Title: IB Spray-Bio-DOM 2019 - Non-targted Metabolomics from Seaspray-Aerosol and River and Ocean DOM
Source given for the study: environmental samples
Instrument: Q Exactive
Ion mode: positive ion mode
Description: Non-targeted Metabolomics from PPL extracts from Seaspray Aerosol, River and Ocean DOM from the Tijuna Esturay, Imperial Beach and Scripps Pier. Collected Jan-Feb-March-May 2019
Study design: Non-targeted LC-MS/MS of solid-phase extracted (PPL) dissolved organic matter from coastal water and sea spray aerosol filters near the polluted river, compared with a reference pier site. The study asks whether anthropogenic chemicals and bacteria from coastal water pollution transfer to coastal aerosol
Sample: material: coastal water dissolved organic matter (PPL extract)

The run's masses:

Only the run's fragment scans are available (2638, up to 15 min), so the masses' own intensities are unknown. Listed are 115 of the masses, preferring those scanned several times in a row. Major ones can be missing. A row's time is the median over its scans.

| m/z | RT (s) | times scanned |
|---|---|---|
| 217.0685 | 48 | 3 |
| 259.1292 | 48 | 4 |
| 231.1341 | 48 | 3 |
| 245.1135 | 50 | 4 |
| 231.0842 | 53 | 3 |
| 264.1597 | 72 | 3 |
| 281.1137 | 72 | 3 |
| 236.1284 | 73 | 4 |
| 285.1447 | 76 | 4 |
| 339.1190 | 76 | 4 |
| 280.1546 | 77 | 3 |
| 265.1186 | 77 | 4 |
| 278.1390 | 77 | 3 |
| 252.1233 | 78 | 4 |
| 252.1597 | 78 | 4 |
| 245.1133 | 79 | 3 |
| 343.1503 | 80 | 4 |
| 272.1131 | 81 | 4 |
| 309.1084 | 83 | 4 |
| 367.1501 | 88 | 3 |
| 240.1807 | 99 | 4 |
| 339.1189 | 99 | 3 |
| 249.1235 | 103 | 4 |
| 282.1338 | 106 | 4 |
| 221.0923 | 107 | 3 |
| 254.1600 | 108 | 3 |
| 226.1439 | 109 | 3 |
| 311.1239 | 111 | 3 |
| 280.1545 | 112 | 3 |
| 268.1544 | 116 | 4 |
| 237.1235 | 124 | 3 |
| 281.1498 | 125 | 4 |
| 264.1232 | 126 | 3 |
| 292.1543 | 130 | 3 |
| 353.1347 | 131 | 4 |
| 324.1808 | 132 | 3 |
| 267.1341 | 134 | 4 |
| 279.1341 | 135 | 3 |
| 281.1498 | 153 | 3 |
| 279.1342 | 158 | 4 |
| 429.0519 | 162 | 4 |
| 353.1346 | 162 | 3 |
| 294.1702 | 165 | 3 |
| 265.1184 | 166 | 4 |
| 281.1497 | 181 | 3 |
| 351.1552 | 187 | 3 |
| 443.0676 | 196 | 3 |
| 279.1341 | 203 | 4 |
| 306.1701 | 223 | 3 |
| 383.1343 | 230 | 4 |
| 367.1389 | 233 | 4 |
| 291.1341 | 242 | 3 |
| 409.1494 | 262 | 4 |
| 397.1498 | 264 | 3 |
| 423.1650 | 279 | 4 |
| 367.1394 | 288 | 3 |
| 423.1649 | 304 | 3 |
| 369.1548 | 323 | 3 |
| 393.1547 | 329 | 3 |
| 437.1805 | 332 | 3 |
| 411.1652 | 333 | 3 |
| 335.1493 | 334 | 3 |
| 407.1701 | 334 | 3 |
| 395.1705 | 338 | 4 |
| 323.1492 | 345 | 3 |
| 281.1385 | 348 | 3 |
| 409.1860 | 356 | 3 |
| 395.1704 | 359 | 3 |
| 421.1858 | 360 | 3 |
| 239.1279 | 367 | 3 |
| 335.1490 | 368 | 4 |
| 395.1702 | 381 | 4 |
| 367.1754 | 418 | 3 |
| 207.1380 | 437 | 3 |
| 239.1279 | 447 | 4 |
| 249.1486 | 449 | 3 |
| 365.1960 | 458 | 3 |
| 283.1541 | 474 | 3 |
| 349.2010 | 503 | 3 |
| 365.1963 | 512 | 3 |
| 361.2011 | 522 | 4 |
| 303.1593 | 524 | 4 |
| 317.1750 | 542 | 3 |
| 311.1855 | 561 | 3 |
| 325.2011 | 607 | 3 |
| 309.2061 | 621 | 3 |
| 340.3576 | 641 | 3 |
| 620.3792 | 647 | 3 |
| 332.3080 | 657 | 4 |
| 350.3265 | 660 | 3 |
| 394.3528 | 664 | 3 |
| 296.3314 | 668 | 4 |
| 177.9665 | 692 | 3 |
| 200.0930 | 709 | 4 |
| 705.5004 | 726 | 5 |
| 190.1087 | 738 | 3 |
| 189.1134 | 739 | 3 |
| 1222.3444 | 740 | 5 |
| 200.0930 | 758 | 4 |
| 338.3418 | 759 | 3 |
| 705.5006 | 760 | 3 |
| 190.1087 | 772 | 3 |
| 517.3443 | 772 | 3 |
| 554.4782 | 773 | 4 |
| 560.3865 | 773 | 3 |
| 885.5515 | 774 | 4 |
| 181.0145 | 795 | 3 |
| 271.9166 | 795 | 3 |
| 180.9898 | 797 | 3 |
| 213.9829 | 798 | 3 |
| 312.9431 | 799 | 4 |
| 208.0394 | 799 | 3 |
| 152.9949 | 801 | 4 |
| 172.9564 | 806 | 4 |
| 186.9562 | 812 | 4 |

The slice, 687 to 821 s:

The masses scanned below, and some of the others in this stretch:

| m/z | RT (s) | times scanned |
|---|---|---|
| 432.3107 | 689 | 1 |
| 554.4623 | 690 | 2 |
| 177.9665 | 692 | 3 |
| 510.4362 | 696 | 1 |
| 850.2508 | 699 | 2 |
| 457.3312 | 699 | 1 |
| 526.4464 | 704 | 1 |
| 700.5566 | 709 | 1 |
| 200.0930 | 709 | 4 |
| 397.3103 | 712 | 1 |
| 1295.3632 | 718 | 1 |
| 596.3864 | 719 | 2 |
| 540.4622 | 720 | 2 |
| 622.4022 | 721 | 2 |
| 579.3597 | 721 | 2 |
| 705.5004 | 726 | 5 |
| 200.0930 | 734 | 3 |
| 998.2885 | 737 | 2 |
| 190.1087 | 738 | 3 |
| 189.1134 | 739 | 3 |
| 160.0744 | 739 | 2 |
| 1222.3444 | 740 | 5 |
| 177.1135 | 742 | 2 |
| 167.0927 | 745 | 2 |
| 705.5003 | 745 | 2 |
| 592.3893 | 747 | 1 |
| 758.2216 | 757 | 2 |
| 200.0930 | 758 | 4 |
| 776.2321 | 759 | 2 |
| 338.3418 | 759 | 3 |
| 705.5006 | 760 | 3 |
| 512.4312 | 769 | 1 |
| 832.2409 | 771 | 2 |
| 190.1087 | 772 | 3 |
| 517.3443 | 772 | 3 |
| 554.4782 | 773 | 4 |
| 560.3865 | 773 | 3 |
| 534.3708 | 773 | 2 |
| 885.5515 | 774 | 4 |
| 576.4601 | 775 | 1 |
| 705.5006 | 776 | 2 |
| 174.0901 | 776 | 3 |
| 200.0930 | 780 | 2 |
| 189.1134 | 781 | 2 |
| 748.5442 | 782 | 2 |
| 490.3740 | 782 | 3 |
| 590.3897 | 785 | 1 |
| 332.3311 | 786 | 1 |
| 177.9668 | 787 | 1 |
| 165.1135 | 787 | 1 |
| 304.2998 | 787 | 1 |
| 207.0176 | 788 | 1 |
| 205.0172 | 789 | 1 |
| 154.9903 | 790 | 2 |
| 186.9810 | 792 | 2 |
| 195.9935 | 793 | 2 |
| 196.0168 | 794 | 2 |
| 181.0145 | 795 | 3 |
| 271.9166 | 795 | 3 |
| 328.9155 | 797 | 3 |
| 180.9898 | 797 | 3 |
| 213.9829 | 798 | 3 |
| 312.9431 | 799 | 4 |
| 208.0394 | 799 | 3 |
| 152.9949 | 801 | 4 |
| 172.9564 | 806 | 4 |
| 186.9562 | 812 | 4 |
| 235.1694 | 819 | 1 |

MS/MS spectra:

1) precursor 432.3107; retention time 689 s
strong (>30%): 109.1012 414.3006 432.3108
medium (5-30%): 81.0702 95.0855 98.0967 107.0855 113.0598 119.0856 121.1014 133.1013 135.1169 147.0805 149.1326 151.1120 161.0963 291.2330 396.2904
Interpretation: Composition C26H42NO4+; not identified further. Estimated probability 1.00.

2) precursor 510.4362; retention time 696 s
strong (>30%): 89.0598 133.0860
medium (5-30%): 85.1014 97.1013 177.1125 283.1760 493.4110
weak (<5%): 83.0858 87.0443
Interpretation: Ion C27H60NO7+, likely [M+NH4]+ of C27H56O7; structure open. Estimated probability 0.98. Likely class: Organooxygen compounds.
Structure candidates for C27H56O7 [M+NH4]+, most likely first: CCCCCCCCCCCCCCCOCCOCCOCCOCCOCCOCCO, p=0.50; something else, p=0.50

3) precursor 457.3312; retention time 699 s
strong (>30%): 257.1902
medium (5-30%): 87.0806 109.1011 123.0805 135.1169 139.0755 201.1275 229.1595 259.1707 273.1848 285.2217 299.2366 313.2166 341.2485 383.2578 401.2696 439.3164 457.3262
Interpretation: Composition C29H45O4+; not identified further. Estimated probability 0.93.

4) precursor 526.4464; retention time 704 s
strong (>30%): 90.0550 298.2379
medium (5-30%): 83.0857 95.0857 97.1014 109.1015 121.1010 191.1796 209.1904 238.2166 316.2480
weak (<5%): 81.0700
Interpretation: Composition C31H60NO5+; not identified further. Estimated probability 1.00. Likely class: Carboxylic acids and derivatives.

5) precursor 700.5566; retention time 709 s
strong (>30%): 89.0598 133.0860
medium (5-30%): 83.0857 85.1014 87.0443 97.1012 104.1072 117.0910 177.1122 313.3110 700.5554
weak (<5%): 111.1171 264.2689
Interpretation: Ion C36H78NO11+, likely [M+NH4]+ of C36H74O11; structure open. Estimated probability 0.95. Likely class: Organooxygen compounds.
Structure candidates for C36H74O11 [M+NH4]+, most likely first: CCCCCCCCCCCCCCCCOCCOCCOCCOCCOCCOCCOCCOCCOCCOCCO, p=0.50; something else, p=0.50

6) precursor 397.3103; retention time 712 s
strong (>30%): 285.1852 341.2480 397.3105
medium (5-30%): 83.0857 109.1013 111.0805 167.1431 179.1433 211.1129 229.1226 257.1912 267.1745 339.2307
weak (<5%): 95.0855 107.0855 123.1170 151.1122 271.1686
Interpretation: Best ion formula, uncertain: C27H41O2+. Estimated probability 0.85.

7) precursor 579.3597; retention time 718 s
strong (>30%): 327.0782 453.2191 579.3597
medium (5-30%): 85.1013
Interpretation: Ion C36H52O4P+, likely [M+H]+ of C36H51O4P; structure open. Estimated probability 0.96. Likely class: Organic phosphoric acids and derivatives.
Structure candidates for C36H51O4P [M+H]+, most likely first: bis(4-nonylphenyl) phenyl phosphate, CCCCCCCCCc1ccc(OP(=O)(Oc2ccccc2)Oc2ccc(CCCCCCCCC)cc2)cc1, p=0.05; bis(2-nonylphenyl) phenyl phosphate, CCCCCCCCCc1ccccc1OP(=O)(Oc1ccccc1)Oc1ccccc1CCCCCCCCC, p=0.05; something else, p=0.90

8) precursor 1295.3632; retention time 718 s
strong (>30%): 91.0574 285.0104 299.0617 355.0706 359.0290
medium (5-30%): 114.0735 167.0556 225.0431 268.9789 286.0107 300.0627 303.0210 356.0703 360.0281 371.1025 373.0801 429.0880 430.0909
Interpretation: Likely siloxane background ion. Estimated probability 0.95.

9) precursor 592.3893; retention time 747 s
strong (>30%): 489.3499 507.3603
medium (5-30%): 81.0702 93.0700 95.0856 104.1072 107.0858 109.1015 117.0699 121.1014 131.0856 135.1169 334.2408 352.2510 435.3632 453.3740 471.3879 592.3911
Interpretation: By mass alone: 131.0856 C10H11+, 121.1014 C9H13+, 109.1015 C8H13+, 95.0856 C7H11+, 81.0702 C6H9+.

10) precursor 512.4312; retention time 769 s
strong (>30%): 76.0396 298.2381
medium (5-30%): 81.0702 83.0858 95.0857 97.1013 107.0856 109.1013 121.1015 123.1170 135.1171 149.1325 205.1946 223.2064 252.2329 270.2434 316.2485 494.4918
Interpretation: Composition C30H58NO5+; not identified further. Estimated probability 1.00. Likely class: Carboxylic acids and derivatives.

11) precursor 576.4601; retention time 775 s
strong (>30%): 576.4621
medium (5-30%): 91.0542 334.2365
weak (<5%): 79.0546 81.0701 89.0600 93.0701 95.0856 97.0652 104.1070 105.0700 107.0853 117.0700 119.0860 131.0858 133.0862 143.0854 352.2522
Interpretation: Ion C33H63NNaO5+, likely [M+Na]+ of C33H63NO5; structure open. Estimated probability 0.95. Likely class: Carboxylic acids and derivatives.
Structure candidates for C33H63NO5 [M+Na]+, most likely first: NAGly 15:0/16:0, CCCCCCCCCCCCCCC(=O)OC(CCCCCCCC)CCCCCCC(=O)NCC(=O)O, p=0.10; Topostin B-553, CCCCCCCCCCCCCC(CC(=O)NCC(=O)O)OC(=O)CCCCCCCCCCCC(C)C, p=0.06; something else, p=0.84

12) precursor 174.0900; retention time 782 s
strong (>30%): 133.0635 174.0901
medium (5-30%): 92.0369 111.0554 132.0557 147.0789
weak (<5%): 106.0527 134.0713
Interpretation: By mass alone: 134.0713 C7H8N3+, 132.0557 C7H6N3+.

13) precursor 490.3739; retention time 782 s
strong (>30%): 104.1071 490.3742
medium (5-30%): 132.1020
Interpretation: [M+H]+ of C26H51NO7; probably LDGCC 16:0, CCCCCCCCCCCCCCCC(=O)OCC(O)COC(OCC[N+](C)(C)C)C(=O)[O-] or a near isomer. Estimated probability 0.84.

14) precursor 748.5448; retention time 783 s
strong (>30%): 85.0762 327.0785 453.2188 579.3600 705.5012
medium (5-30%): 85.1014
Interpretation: By mass alone: 85.1014 C6H13+, 85.0762 C4H9N2+.

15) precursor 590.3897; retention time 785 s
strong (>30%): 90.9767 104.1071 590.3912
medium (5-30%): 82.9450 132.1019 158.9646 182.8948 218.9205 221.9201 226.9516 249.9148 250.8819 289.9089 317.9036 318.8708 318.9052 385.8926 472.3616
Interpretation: By mass alone: 132.1019 C6H14NO2+, 104.1071 C5H14NO+. Possible markers: 104.1071 (choline).

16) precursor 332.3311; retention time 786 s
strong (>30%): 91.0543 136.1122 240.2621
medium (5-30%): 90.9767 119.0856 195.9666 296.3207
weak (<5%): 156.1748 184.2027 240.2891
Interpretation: By mass alone: 136.1122 C9H14N+, 119.0856 C9H11+, 91.0543 C7H7+. Possible markers: 91.0543 (benzyl or tropylium).

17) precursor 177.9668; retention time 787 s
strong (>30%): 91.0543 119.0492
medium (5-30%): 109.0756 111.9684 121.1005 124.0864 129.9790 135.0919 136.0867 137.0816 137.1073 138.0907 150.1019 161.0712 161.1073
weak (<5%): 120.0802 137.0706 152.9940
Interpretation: Unknown.

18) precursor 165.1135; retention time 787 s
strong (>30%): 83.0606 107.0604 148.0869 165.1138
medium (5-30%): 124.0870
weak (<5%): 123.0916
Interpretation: Composition C8H13N4+; not identified further. Estimated probability 1.00.

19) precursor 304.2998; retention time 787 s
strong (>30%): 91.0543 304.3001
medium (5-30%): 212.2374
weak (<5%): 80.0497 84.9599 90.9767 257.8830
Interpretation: [M]+ of C21H38N; a weak lead is Benzododecinium, CCCCCCCCCCCC[N+](C)(C)Cc1ccccc1 or something close to it. Estimated probability 0.61. Likely class: Benzene and substituted derivatives.

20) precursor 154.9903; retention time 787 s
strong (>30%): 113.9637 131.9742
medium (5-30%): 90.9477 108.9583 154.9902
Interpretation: Likely inorganic or metal-containing ion. Estimated probability 0.80.

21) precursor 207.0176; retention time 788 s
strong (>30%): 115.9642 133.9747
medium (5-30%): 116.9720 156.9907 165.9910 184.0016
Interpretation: Likely inorganic or metal-containing ion. A better scan would help confirm this. Estimated probability 0.78.

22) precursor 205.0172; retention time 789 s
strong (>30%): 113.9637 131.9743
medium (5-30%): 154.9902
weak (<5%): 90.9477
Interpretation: Likely inorganic or metal-containing ion. Estimated probability 0.80.

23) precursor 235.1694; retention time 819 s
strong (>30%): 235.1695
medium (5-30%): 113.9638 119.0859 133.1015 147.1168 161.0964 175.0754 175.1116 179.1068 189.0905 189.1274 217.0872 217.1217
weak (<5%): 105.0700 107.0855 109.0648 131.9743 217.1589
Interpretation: Composition C15H23O2+; not identified further. Estimated probability 1.00.

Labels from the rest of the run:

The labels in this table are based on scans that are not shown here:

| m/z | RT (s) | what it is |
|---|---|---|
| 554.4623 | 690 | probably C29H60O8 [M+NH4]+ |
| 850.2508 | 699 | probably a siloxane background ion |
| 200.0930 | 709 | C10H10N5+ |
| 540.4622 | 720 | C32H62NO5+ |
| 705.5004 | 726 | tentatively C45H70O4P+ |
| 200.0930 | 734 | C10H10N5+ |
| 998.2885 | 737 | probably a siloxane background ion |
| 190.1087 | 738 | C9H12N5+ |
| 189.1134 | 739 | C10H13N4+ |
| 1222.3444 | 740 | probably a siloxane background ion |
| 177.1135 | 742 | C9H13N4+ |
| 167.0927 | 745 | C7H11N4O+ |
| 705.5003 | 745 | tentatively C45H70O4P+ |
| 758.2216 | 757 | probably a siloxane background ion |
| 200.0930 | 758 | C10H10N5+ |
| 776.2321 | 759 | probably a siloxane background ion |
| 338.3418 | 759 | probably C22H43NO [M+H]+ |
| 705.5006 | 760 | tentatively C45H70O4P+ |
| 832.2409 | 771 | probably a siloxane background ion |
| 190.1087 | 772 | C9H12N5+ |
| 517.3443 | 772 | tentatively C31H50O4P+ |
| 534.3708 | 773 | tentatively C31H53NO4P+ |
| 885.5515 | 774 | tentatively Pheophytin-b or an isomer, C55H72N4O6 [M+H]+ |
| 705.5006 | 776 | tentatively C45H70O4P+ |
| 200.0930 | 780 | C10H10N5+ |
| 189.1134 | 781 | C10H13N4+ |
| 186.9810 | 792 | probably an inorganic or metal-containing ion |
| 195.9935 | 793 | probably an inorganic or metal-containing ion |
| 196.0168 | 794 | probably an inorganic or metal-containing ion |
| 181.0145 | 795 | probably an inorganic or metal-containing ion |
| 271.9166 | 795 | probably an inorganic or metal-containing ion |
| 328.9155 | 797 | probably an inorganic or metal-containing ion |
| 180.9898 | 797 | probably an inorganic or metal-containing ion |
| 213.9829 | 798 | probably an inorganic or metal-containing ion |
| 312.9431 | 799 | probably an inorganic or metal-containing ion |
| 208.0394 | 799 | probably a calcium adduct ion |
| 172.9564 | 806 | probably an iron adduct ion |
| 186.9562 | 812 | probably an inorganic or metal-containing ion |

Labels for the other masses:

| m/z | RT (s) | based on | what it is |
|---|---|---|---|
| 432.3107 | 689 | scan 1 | C26H42NO4+ |
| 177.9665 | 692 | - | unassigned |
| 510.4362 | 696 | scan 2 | probably C27H56O7 [M+NH4]+ |
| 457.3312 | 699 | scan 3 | C29H45O4+ |
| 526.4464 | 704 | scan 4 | C31H60NO5+ |
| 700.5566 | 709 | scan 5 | probably C36H74O11 [M+NH4]+ |
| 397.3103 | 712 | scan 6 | tentatively C27H41O2+ |
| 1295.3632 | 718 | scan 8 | probably a siloxane background ion |
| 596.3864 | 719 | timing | probably [M+NH4]+ of the molecule that gives 579.3597 (C36H51O4P) |
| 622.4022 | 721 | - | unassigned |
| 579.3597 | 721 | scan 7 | probably C36H51O4P [M+H]+ |
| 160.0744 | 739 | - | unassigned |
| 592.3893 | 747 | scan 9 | unassigned |
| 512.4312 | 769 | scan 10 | C30H58NO5+ |
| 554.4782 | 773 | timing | probably [M+H]+ of the molecule that gives 576.4601 (C33H63NO5) |
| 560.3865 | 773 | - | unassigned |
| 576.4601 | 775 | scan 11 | probably C33H63NO5 [M+Na]+ |
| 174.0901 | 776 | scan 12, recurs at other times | unassigned (perhaps background, or a peak's tail) |
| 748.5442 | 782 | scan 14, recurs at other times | unassigned (perhaps background, or a peak's tail) |
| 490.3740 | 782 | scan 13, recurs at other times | likely LDGCC 16:0 or an isomer, C26H51NO7 [M+H]+ (perhaps background, or a peak's tail) |
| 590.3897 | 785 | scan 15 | unassigned |
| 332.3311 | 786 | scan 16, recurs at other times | unassigned (perhaps background, or a peak's tail) |
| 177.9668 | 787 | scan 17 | unassigned |
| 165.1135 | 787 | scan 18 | C8H13N4+ |
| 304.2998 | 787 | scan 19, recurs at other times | tentatively Benzododecinium or an isomer, C21H38N [M]+, usually a lab contaminant (perhaps background, or a peak's tail) |
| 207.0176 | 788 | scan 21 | probably an inorganic or metal-containing ion |
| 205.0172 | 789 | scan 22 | probably an inorganic or metal-containing ion |
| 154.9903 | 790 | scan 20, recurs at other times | probably an inorganic or metal-containing ion (perhaps background, or a peak's tail) |
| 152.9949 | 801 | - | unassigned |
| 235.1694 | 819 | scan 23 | C15H23O2+ |

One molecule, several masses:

- At 721 s, 2 masses probably come from one molecule, C36H51O4P: 579.3597 [M+H]+ and 596.3864 [M+NH4]+.
- At 775 s, 2 masses probably come from one molecule, C33H63NO5: 576.4601 [M+Na]+ and 554.4782 [M+H]+.